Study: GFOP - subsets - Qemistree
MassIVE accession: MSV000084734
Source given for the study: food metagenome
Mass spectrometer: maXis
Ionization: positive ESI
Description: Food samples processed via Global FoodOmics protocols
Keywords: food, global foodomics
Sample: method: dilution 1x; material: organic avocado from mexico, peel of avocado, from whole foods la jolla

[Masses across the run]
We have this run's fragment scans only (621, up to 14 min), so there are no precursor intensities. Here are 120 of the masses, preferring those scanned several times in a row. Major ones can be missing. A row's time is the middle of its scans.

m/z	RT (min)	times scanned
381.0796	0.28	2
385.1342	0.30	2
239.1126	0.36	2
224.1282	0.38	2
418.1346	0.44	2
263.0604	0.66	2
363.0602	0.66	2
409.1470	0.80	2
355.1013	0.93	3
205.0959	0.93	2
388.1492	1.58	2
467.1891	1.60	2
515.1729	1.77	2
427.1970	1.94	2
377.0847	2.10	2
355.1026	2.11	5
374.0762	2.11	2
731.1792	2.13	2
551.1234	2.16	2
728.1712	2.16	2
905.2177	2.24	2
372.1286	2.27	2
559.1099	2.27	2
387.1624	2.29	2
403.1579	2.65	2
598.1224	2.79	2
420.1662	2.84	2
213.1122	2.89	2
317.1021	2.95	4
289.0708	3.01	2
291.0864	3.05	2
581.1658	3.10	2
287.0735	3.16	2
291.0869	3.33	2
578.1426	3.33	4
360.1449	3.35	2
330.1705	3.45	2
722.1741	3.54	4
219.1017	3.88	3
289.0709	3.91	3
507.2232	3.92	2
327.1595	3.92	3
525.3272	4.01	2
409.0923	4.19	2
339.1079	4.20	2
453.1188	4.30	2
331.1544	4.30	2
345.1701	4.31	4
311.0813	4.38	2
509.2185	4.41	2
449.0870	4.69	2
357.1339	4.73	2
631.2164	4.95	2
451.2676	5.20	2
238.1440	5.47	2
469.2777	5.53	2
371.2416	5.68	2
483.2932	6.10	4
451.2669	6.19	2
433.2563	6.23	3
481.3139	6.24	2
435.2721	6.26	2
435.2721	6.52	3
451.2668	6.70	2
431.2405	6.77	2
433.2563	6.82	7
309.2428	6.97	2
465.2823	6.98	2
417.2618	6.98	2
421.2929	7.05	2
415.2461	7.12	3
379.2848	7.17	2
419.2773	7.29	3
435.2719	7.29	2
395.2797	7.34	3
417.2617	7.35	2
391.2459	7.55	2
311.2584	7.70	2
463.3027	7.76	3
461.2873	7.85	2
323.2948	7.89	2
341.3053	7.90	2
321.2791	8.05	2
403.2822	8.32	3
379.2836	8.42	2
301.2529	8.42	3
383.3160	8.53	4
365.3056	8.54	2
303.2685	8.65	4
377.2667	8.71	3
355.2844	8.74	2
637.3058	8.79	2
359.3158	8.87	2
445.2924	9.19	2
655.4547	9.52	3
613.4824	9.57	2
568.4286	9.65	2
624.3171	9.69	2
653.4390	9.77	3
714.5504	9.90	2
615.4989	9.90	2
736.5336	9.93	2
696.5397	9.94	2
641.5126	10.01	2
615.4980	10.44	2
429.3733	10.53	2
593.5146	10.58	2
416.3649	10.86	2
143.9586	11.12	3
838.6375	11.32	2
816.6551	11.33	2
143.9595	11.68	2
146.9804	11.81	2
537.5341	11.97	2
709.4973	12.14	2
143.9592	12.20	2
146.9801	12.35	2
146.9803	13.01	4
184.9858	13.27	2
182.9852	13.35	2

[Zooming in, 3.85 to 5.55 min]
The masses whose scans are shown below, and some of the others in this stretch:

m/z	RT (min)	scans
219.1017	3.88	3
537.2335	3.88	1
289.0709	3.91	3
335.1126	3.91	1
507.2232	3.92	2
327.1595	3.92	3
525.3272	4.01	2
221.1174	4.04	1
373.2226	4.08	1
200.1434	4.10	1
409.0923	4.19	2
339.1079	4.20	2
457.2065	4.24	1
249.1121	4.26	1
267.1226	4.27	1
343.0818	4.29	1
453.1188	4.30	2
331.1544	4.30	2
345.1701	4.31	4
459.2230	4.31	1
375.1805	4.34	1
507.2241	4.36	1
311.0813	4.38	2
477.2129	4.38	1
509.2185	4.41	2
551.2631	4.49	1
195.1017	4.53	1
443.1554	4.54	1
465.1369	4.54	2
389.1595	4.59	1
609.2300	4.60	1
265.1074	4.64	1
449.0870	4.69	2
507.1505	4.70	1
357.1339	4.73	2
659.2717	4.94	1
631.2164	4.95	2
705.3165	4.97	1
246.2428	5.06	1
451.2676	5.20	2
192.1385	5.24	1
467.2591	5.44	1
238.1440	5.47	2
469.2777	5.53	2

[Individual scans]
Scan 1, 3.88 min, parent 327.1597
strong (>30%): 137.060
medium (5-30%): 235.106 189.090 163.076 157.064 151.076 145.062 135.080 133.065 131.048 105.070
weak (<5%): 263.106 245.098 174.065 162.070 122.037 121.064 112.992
Ion formula probably C20H23O4+. May be an in-source fragment. (p = 0.62).
Peak formulas, by exact mass: 163.076 = C10H11O2+; 157.064 = C11H9O+; 151.076 = C9H11O2+; 137.060 = C8H9O2+; 135.080 = C9H11O+; 133.065 = C9H9O+; 131.048 = C9H7O+; 105.070 = C8H9+

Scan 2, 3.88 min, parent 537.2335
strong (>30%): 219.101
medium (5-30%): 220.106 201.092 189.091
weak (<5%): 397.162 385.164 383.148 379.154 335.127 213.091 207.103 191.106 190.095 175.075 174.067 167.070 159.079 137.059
Likely formula C27H36O11 ([M+H]+, ion C27H37O11+). (p = 0.80). Likely class: Lignan glycosides.
Candidates for C27H36O11 [M+H]+, with the chance of each: COc1cc2c(cc1O)C(c1cc(OC)c(O)c(OC)c1)C(COC1OC(C)C(O)C(O)C1O)C(CO)C2 (0.38); COc1cc2c(cc1O)C(c1ccc(OC)c(OC)c1)C(COC1OC(CO)C(O)C(O)C1O)C(CO)C2 (in silico) (0.06); not listed (0.56)
Peak formulas, by exact mass: 219.101 = C13H15O3+; 201.092 = C13H13O2+; 189.091 = C12H13O2+; 167.070 = C9H11O3+

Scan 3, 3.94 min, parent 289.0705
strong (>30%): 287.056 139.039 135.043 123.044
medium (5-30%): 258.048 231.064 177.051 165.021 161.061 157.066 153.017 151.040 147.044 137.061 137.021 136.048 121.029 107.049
Likely formula C15H12O6 ([M+H]+, ion C15H13O6+).

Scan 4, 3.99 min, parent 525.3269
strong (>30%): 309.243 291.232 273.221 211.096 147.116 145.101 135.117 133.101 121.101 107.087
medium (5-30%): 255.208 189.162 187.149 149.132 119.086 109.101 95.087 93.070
Small ions: 149.132 C11H17+, 145.101 C11H13+, 121.101 C9H13+, 119.086 C9H11+, 109.101 C8H13+, 93.070 C7H9+.

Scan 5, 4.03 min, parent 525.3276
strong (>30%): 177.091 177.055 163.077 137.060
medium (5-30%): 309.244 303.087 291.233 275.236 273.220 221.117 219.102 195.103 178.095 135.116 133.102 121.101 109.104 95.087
Small ions: 137.060 C8H9O2+, 121.101 C9H13+.

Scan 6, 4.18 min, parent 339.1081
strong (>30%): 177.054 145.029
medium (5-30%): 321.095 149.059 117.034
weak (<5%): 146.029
[M+H-H2O]+ of C16H20O9; a weak lead is HY-N2723, COc1cc(C=CC(=O)OCC2OC(O)C(O)C(O)C2O)ccc1O or something close to it. (p = 0.51). Likely class: Cinnamic acids and derivatives.
Candidates for C16H20O9 [M+H-H2O]+, with the chance of each: HY-N2723, COc1cc(C=CC(=O)OCC2OC(O)C(O)C(O)C2O)ccc1O (0.19); Feruloyl Hexoside, COc1cc(C=CC(=O)OC2OC(CO)C(O)C(O)C2O)ccc1O (0.14); not listed (0.67)
Peak formulas, by exact mass: 177.054 = C10H9O3+; 149.059 = C9H9O2+; 145.029 = C9H5O2+; 117.034 = C8H5O+

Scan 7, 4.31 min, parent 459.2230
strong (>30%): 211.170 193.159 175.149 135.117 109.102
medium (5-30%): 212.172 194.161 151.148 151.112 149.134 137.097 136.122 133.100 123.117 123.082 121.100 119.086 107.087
[M+H]+ of C22H34O10; a weak lead is CC1=CC(=O)CC(C)(C)C1CCC(C)OC1OC(COC(=O)CC(=O)O)C(O)C(O)C1O or something close to it. (p = 0.68). Likely class: Fatty Acyls.
Peak formulas, by exact mass: 211.170 = C13H23O2+; 193.159 = C13H21O+; 175.149 = C13H19+; 151.148 = C11H19+; 151.112 = C10H15O+; 137.097 = C9H13O+; 135.117 = C10H15+; 123.117 = C9H15+; 119.086 = C9H11+; 109.102 = C8H13+

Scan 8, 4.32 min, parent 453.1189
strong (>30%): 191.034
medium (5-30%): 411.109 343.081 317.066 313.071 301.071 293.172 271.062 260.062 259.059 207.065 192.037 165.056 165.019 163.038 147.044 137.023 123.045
Likely formula C24H20O9 ([M+H]+, ion C24H21O9+). (p = 0.90). Likely class: Flavonoids.
Candidates for C24H20O9 [M+H]+, with the chance of each: Cinchonain-Ib, O=C1CC(c2ccc(O)c(O)c2)c2c(cc(O)c3c2OC(c2ccc(O)c(O)c2)C(O)C3)O1 (0.43); cinchonain Id, O=C1CC(c2ccc(O)c(O)c2)c2c(O)cc3c(c2O1)CC(O)C(c1ccc(O)c(O)c1)O3 (0.10); O=C1CC(c2ccc(O)c(O)c2)c2c(cc3c(c2O)CC(O)C(c2ccc(O)c(O)c2)O3)O1 (0.07); not listed (0.40)
Peak formulas, by exact mass: 411.109 = C22H19O8+ (loss of C2H2O); 317.066 = C16H13O7+; 313.071 = C17H13O6+; 301.071 = C16H13O6+; 207.065 = C11H11O4+; 191.034 = C10H7O4+; 165.056 = C9H9O3+; 165.019 = C8H5O4+; 163.038 = C9H7O3+; 147.044 = C9H7O2+; 137.023 = C7H5O3+; 123.045 = C7H7O2+

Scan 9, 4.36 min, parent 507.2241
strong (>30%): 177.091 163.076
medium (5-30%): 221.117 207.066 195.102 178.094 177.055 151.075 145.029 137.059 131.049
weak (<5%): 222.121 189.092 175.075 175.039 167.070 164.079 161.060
Ion formula probably C26H35O10+. (p = 0.79).
Peak formulas, by exact mass: 221.117 = C13H17O3+; 207.066 = C11H11O4+; 195.102 = C11H15O3+; 189.092 = C12H13O2+; 177.091 = C11H13O2+; 177.055 = C10H9O3+; 163.076 = C10H11O2+; 151.075 = C9H11O2+; 145.029 = C9H5O2+; 137.059 = C8H9O2+; 131.049 = C9H7O+

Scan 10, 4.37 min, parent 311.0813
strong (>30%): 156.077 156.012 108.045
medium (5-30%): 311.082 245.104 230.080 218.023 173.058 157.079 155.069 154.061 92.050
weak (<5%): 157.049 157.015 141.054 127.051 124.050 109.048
Likely Sulfadimethoxine, COc1cc(NS(=O)(=O)c2ccc(N)cc2)nc(OC)n1 (C12H14N4O4S, [M+H]+). (p = 0.79). Likely class: Benzene and substituted derivatives.
Candidates for C12H14N4O4S [M+H]+, with the chance of each: Sulfadimethoxine, COc1cc(NS(=O)(=O)c2ccc(N)cc2)nc(OC)n1 (0.79); sulphamoprine, COc1cc(OC)nc(NS(=O)(=O)c2ccc(N)cc2)n1 (0.09); Sulfadoxine, COc1ncnc(NS(=O)(=O)c2ccc(N)cc2)c1OC (0.05); not listed (0.07)
Peak formulas, by exact mass: 311.082 = precursor; 245.104 = C12H13N4O2+ (loss of H2O2S); 218.023 = C6H8N3O4S+ (*S(=O)(=O)Nc1cc(OC)nc(OC)n1); 156.077 = C6H10N3O2+ (*Nc1cc(OC)nc(OC)n1); 156.012 = C6H6NO2S+ (*S(=O)(=O)c1ccc(N)cc1); 154.061 = C6H8N3O2+ (*Nc1cc(OC)nc(OC)n1); 108.045 = C6H6NO+; 92.050 = C6H6N+ (*c1ccc(N)cc1)

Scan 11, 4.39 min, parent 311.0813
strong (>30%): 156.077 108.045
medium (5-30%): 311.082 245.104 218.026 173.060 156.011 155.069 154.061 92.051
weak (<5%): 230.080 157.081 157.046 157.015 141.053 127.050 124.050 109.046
Likely Sulfadimethoxine, COc1cc(NS(=O)(=O)c2ccc(N)cc2)nc(OC)n1 (C12H14N4O4S, [M+H]+). (p = 0.78). Likely class: Benzene and substituted derivatives.
Candidates for C12H14N4O4S [M+H]+, with the chance of each: Sulfadimethoxine, COc1cc(NS(=O)(=O)c2ccc(N)cc2)nc(OC)n1 (0.78); sulphamoprine, COc1cc(OC)nc(NS(=O)(=O)c2ccc(N)cc2)n1 (0.09); Sulfadoxine, COc1ncnc(NS(=O)(=O)c2ccc(N)cc2)c1OC (0.05); not listed (0.08)
Peak formulas, by exact mass: 311.082 = precursor; 245.104 = C12H13N4O2+ (loss of H2O2S); 156.077 = C6H10N3O2+ (*Nc1cc(OC)nc(OC)n1); 156.011 = C6H6NO2S+ (*S(=O)(=O)c1ccc(N)cc1); 154.061 = C6H8N3O2+ (*Nc1cc(OC)nc(OC)n1); 108.045 = C6H6NO+

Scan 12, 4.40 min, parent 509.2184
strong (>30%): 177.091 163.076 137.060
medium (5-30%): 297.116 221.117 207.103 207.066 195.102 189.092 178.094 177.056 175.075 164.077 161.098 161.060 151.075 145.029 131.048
Ion formula probably C29H33O8+. A better scan would help confirm this. (p = 0.79).
Peak formulas, by exact mass: 221.117 = C13H17O3+; 207.103 = C12H15O3+; 207.066 = C11H11O4+; 195.102 = C11H15O3+; 177.091 = C11H13O2+; 175.075 = C11H11O2+; 163.076 = C10H11O2+; 161.060 = C10H9O2+; 151.075 = C9H11O2+; 145.029 = C9H5O2+; 137.060 = C8H9O2+

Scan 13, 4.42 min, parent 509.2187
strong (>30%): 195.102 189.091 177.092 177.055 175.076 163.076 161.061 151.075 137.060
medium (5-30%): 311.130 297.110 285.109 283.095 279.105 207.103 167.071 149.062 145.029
Ion formula probably C29H33O8+. A better scan would help confirm this. (p = 0.65).
Peak formulas, by exact mass: 207.103 = C12H15O3+; 195.102 = C11H15O3+; 189.091 = C12H13O2+; 177.092 = C11H13O2+; 177.055 = C10H9O3+; 175.076 = C11H11O2+; 167.071 = C9H11O3+; 163.076 = C10H11O2+; 151.075 = C9H11O2+; 145.029 = C9H5O2+; 137.060 = C8H9O2+

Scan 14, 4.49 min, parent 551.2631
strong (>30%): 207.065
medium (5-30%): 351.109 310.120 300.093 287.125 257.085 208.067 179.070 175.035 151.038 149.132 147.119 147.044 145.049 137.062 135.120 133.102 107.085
Ion formula probably C30H40NaO8+. A better scan would help confirm this. (p = 0.82).
Peak formulas, by exact mass: 207.065 = C11H11O4+; 179.070 = C10H11O3+; 151.038 = C8H7O3+; 147.044 = C9H7O2+; 145.049 = C6H9O4+; 133.102 = C10H13+; 107.085 = C8H11+

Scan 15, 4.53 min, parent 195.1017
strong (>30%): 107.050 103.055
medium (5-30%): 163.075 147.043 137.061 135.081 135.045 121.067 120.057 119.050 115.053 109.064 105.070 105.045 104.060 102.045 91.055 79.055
[M+H]+ of C11H14O3; a weak lead is Methoxyeugenol, C=CCc1cc(OC)c(O)c(OC)c1 or something close to it. A better scan would help confirm this. (p = 0.65).
Candidates for C11H14O3 [M+H]+, with the chance of each: Methoxyeugenol, C=CCc1cc(OC)c(O)c(OC)c1 (0.16); not listed (0.84)
Peak formulas, by exact mass: 163.075 = C10H11O2+ (loss of CH4O); 137.061 = C8H9O2+ (loss of C3H6O); 135.081 = C9H11O+ (loss of C2H4O2); 135.045 = C8H7O2+ (loss of C3H8O); 120.057 = C8H8O+•; 119.050 = C8H7O+ (loss of C3H8O2); 115.053 = C9H7+; 107.050 = C7H7O+ (loss of C4H8O2); 105.070 = C8H9+ (loss of C3H6O3); 103.055 = C8H7+ (loss of C3H8O3); 91.055 = C7H7+

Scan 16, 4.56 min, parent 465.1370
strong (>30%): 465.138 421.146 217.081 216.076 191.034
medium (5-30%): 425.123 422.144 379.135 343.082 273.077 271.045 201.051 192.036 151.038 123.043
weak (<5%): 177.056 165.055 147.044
Likely formula C20H26O11 ([M+Na]+, ion C20H26NaO11+). Another ion of the same compound would help confirm this. (p = 0.88).
Peak formulas, by exact mass: 465.138 = precursor; 343.082 = C18H15O7+; 273.077 = C15H13O5+; 271.045 = C11H11O8+; 216.076 = C11H13NaO3+•; 191.034 = C10H7O4+; 165.055 = C9H9O3+; 151.038 = C6H8NaO3+; 147.044 = C9H7O2+

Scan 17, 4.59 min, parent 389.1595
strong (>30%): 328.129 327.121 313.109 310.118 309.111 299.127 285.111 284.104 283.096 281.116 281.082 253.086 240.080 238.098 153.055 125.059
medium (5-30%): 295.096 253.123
Ion formula probably C21H25O7+.

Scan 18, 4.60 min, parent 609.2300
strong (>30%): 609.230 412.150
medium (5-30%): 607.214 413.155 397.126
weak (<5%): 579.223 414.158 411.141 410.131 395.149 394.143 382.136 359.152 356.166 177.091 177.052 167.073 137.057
Ion formula probably C31H38NaO11+. A better scan would help confirm this. (p = 0.71).
Candidates for C31H38O11 [M+Na]+, with the chance of each: COc1cc(C(O)C(CO)Oc2c(OC)cc(C3Oc4c(OC)cc(CCCO)cc4C3CO)cc2OC)ccc1O (0.07); COc1cc(CC2COC(c3cc(OC)c(OC(CO)C(O)c4ccc(O)c(OC)c4)c(OC)c3)C2CO)ccc1O (0.04); not listed (0.89)
Peak formulas, by exact mass: 609.230 = precursor; 412.150 = C21H25NaO7+•; 411.141 = C21H24NaO7+; 397.126 = C20H22NaO7+; 395.149 = C23H23O6+; 177.091 = C11H13O2+; 177.052 = C8H10NaO3+; 137.057 = C6H10NaO2+

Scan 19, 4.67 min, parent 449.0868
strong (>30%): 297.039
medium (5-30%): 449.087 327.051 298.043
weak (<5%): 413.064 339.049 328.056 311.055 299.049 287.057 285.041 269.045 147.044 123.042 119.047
Likely Mururin A, O=c1cc2oc3cc4c(c5oc(O)cc(c2cc1O)c35)CC(O)C(c1ccc(O)c(O)c1)O4 (C24H16O9, [M+H]+). (p = 0.78). Likely class: Flavonoids.
Candidates for C24H16O9 [M+H]+, with the chance of each: Mururin A, O=c1cc2oc3cc4c(c5oc(O)cc(c2cc1O)c35)CC(O)C(c1ccc(O)c(O)c1)O4 (0.78); not listed (0.22)
Peak formulas, by exact mass: 449.087 = precursor; 327.051 = C17H11O7+; 297.039 = C16H9O6+

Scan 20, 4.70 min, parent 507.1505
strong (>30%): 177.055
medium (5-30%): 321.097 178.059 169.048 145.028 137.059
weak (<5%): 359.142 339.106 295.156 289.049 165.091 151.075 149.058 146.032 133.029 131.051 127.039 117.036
Likely formula C24H26O12 ([M+H]+, ion C24H27O12+). (p = 0.79). Likely class: Cinnamic acids and derivatives.
Peak formulas, by exact mass: 321.097 = C16H17O7+; 177.055 = C10H9O3+; 145.028 = C9H5O2+

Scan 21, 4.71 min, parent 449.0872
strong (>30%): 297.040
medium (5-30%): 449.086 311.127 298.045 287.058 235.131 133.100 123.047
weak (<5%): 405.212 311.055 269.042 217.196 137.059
Formula candidates: C20H22ClN4O2S2+, score 0.12.

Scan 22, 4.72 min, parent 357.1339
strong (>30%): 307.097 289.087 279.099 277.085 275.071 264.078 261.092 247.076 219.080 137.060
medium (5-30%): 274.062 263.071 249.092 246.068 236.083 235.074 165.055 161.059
[M+H]+ of C20H20O6; a weak lead is Balanophonin, COc1cc(C2Oc3c(OC)cc(C=CC=O)cc3C2CO)ccc1O or something close to it. (p = 0.51).
Candidates for C20H20O6 [M+H]+, with the chance of each: Balanophonin, COc1cc(C2Oc3c(OC)cc(C=CC=O)cc3C2CO)ccc1O (0.41); COc1cc2c(cc1O)-c1c(OC)cc(C=CC=O)cc1C(CO)C2O (0.04); not listed (0.55)
Peak formulas, by exact mass: 307.097 = C19H15O4+; 289.087 = C19H13O3+; 277.085 = C18H13O3+; 275.071 = C18H11O3+; 264.078 = C17H12O3+•; 263.071 = C17H11O3+; 261.092 = C18H13O2+; 249.092 = C17H13O2+; 247.076 = C17H11O2+; 246.068 = C17H10O2+•; 236.083 = C16H12O2+•; 219.080 = C16H11O+; 165.055 = C9H9O3+; 137.060 = C8H9O2+

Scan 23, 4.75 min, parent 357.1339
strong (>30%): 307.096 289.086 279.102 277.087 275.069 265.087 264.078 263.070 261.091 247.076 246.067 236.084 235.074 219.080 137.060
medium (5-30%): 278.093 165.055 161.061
[M+H]+ of C20H20O6; a weak lead is Balanophonin, COc1cc(C2Oc3c(OC)cc(C=CC=O)cc3C2CO)ccc1O or something close to it. (p = 0.51).
Candidates for C20H20O6 [M+H]+, with the chance of each: Balanophonin, COc1cc(C2Oc3c(OC)cc(C=CC=O)cc3C2CO)ccc1O (0.40); COc1cc2c(cc1O)-c1c(OC)cc(C=CC=O)cc1C(CO)C2O (0.04); not listed (0.56)
Peak formulas, by exact mass: 307.096 = C19H15O4+; 289.086 = C19H13O3+; 279.102 = C18H15O3+ (loss of C2H6O3); 278.093 = C18H14O3+•; 277.087 = C18H13O3+; 265.087 = C17H13O3+ (loss of C3H8O3); 264.078 = C17H12O3+•; 263.070 = C17H11O3+; 261.091 = C18H13O2+; 247.076 = C17H11O2+; 236.084 = C16H12O2+•; 165.055 = C9H9O3+; 161.061 = C10H9O2+; 137.060 = C8H9O2+

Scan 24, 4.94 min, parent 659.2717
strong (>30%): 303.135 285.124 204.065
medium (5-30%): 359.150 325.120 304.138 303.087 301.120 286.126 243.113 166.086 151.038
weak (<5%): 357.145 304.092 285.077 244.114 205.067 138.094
Likely formula C35H38N4O9 ([M+H]+, ion C35H39N4O9+). (p = 0.88). Likely class: Tetrapyrroles and derivatives.
Candidates for C35H38N4O9 [M+H]+, with the chance of each: COC(=O)C1C(=O)c2c([nH]c(Cc3[nH]c(C=O)c(C)c3CCO)c2C)C1c1[nH]c(C=C2NC(=O)C(C3CO3)=C2C)c(C)c1CCC(=O)O (in silico) (0.20); not listed (0.80)
Peak formulas, by exact mass: 359.150 = C20H23O6+; 303.135 = C16H19N2O4+; 303.087 = C16H15O6+; 285.124 = C16H17N2O3+; 243.113 = C14H15N2O2+; 204.065 = C11H10NO3+; 166.086 = C9H12NO2+

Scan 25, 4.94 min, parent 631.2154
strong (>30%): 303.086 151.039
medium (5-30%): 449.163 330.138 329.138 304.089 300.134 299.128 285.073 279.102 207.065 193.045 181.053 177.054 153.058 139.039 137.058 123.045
Ion formula probably C35H35O11+. A better scan would help confirm this. (p = 0.72).
Peak formulas, by exact mass: 303.086 = C16H15O6+; 299.128 = C18H19O4+; 279.102 = C18H15O3+; 207.065 = C11H11O4+; 177.054 = C10H9O3+; 151.039 = C8H7O3+; 139.039 = C7H7O3+

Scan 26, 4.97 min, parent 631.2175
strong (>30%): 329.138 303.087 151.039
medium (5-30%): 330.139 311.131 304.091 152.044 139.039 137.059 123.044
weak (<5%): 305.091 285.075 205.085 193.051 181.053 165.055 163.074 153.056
Ion formula probably C35H35O11+. (p = 0.74).
Peak formulas, by exact mass: 329.138 = C19H21O5+; 303.087 = C16H15O6+; 151.039 = C8H7O3+; 139.039 = C7H7O3+; 137.059 = C8H9O2+; 123.044 = C7H7O2+

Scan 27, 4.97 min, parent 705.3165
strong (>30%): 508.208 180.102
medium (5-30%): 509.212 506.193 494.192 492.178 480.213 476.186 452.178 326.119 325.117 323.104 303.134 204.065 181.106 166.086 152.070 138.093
Ion formula probably C37H45N4O10+. A better scan would help confirm this. (p = 0.57).
Peak formulas, by exact mass: 508.208 = C27H30N3O7+; 506.193 = C27H28N3O7+; 494.192 = C26H28N3O7+; 492.178 = C26H26N3O7+; 480.213 = C26H30N3O6+; 325.117 = C15H19NO7+•; 303.134 = C16H19N2O4+; 204.065 = C11H10NO3+; 180.102 = C10H14NO2+; 166.086 = C9H12NO2+; 152.070 = C6H8N4O+•

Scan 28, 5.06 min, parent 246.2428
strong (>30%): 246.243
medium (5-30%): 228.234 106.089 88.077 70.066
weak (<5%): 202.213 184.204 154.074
The ion is C14H32NO2+. A better scan would help confirm this.

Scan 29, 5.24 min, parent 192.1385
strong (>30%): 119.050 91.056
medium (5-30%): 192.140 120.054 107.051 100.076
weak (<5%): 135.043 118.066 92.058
Ion formula probably C12H18NO+. This spectrum alone may not be enough to confirm it. (p = 0.79).
Peak formulas, by exact mass: 192.140 = precursor; 119.050 = C8H7O+ (loss of C4H11N); 118.066 = C8H8N+ (loss of C4H10O); 100.076 = C5H10NO+ (loss of C7H8)

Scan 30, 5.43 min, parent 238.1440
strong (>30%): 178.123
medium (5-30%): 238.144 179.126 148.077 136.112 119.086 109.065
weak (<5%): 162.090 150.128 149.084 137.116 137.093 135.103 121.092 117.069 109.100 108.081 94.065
Likely formula C13H19NO3 ([M+H]+, ion C13H20NO3+). (p = 0.85).
Peak formulas, by exact mass: 238.144 = precursor; 178.123 = C11H16NO+ (loss of C2H4O2); 150.128 = C10H16N+ (loss of C3H4O3); 148.077 = C9H10NO+ (loss of C4H10O2); 136.112 = C9H14N+; 119.086 = C9H11+; 109.065 = C7H9O+

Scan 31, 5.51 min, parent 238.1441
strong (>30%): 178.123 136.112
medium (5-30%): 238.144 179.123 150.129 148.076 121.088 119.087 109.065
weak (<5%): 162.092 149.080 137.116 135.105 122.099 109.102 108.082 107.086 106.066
Likely formula C13H19NO3 ([M+H]+, ion C13H20NO3+). (p = 0.85).
Peak formulas, by exact mass: 238.144 = precursor; 178.123 = C11H16NO+ (loss of C2H4O2); 150.129 = C10H16N+ (loss of C3H4O3); 148.076 = C9H10NO+ (loss of C4H10O2); 136.112 = C9H14N+; 119.087 = C9H11+; 109.102 = C8H13+; 109.065 = C7H9O+; 108.082 = C7H10N+

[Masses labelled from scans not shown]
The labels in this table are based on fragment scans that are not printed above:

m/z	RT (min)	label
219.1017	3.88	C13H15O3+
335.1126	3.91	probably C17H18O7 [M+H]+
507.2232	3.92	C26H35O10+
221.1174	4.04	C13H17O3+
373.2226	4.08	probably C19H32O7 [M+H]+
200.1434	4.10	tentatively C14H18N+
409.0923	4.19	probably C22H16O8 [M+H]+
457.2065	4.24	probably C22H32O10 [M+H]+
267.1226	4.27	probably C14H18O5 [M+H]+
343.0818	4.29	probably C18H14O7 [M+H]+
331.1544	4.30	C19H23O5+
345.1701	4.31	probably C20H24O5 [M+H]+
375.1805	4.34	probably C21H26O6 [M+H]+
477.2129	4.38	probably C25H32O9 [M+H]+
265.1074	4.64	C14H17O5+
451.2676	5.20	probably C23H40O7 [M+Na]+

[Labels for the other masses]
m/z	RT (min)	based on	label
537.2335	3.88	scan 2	probably C27H36O11 [M+H]+
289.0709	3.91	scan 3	probably C15H12O6 [M+H]+
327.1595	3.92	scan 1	tentatively C20H23O4+
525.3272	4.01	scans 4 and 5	no label
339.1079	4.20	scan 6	tentatively HY-N2723 or an isomer, C16H20O9 [M+H-H2O]+
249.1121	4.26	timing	probably [M+H-H2O]+ of the molecule that gives 267.1226 (C14H18O5)
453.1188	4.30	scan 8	probably C24H20O9 [M+H]+
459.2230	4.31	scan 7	tentatively CC1=CC(=O)CC(C)(C)C1CCC(C)OC1OC(COC(=O)CC(=O)O)C(O)C(O)C1O or an isomer, C22H34O10 [M+H]+
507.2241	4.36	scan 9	tentatively C26H35O10+
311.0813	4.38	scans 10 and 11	likely Sulfadimethoxine, C12H14N4O4S [M+H]+, often an added standard
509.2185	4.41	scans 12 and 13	tentatively C29H33O8+
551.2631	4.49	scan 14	tentatively C30H40NaO8+
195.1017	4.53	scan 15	tentatively Methoxyeugenol or an isomer, C11H14O3 [M+H]+
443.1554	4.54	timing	probably [M+H]+ of the molecule that gives 465.1369 (C20H26O11)
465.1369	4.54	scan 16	probably C20H26O11 [M+Na]+
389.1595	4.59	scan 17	tentatively C21H25O7+
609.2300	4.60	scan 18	tentatively C31H38NaO11+
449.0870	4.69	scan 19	likely Mururin A, C24H16O9 [M+H]+
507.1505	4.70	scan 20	probably C24H26O12 [M+H]+
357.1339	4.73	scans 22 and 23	tentatively Balanophonin or an isomer, C20H20O6 [M+H]+
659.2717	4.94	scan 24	probably C35H38N4O9 [M+H]+
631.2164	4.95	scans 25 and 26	tentatively C35H35O11+
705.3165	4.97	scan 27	tentatively C37H45N4O10+
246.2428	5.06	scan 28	probably C14H32NO2+
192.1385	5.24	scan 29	tentatively C12H18NO+
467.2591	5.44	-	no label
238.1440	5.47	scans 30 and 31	probably C13H19NO3 [M+H]+
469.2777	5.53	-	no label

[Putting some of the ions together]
- At 4.27 min, 2 masses probably come from one molecule, C14H18O5: 267.1226 [M+H]+ and 249.1121 [M+H-H2O]+.
- At 4.54 min, 2 masses probably come from one molecule, C20H26O11: 465.1369 [M+Na]+ and 443.1554 [M+H]+.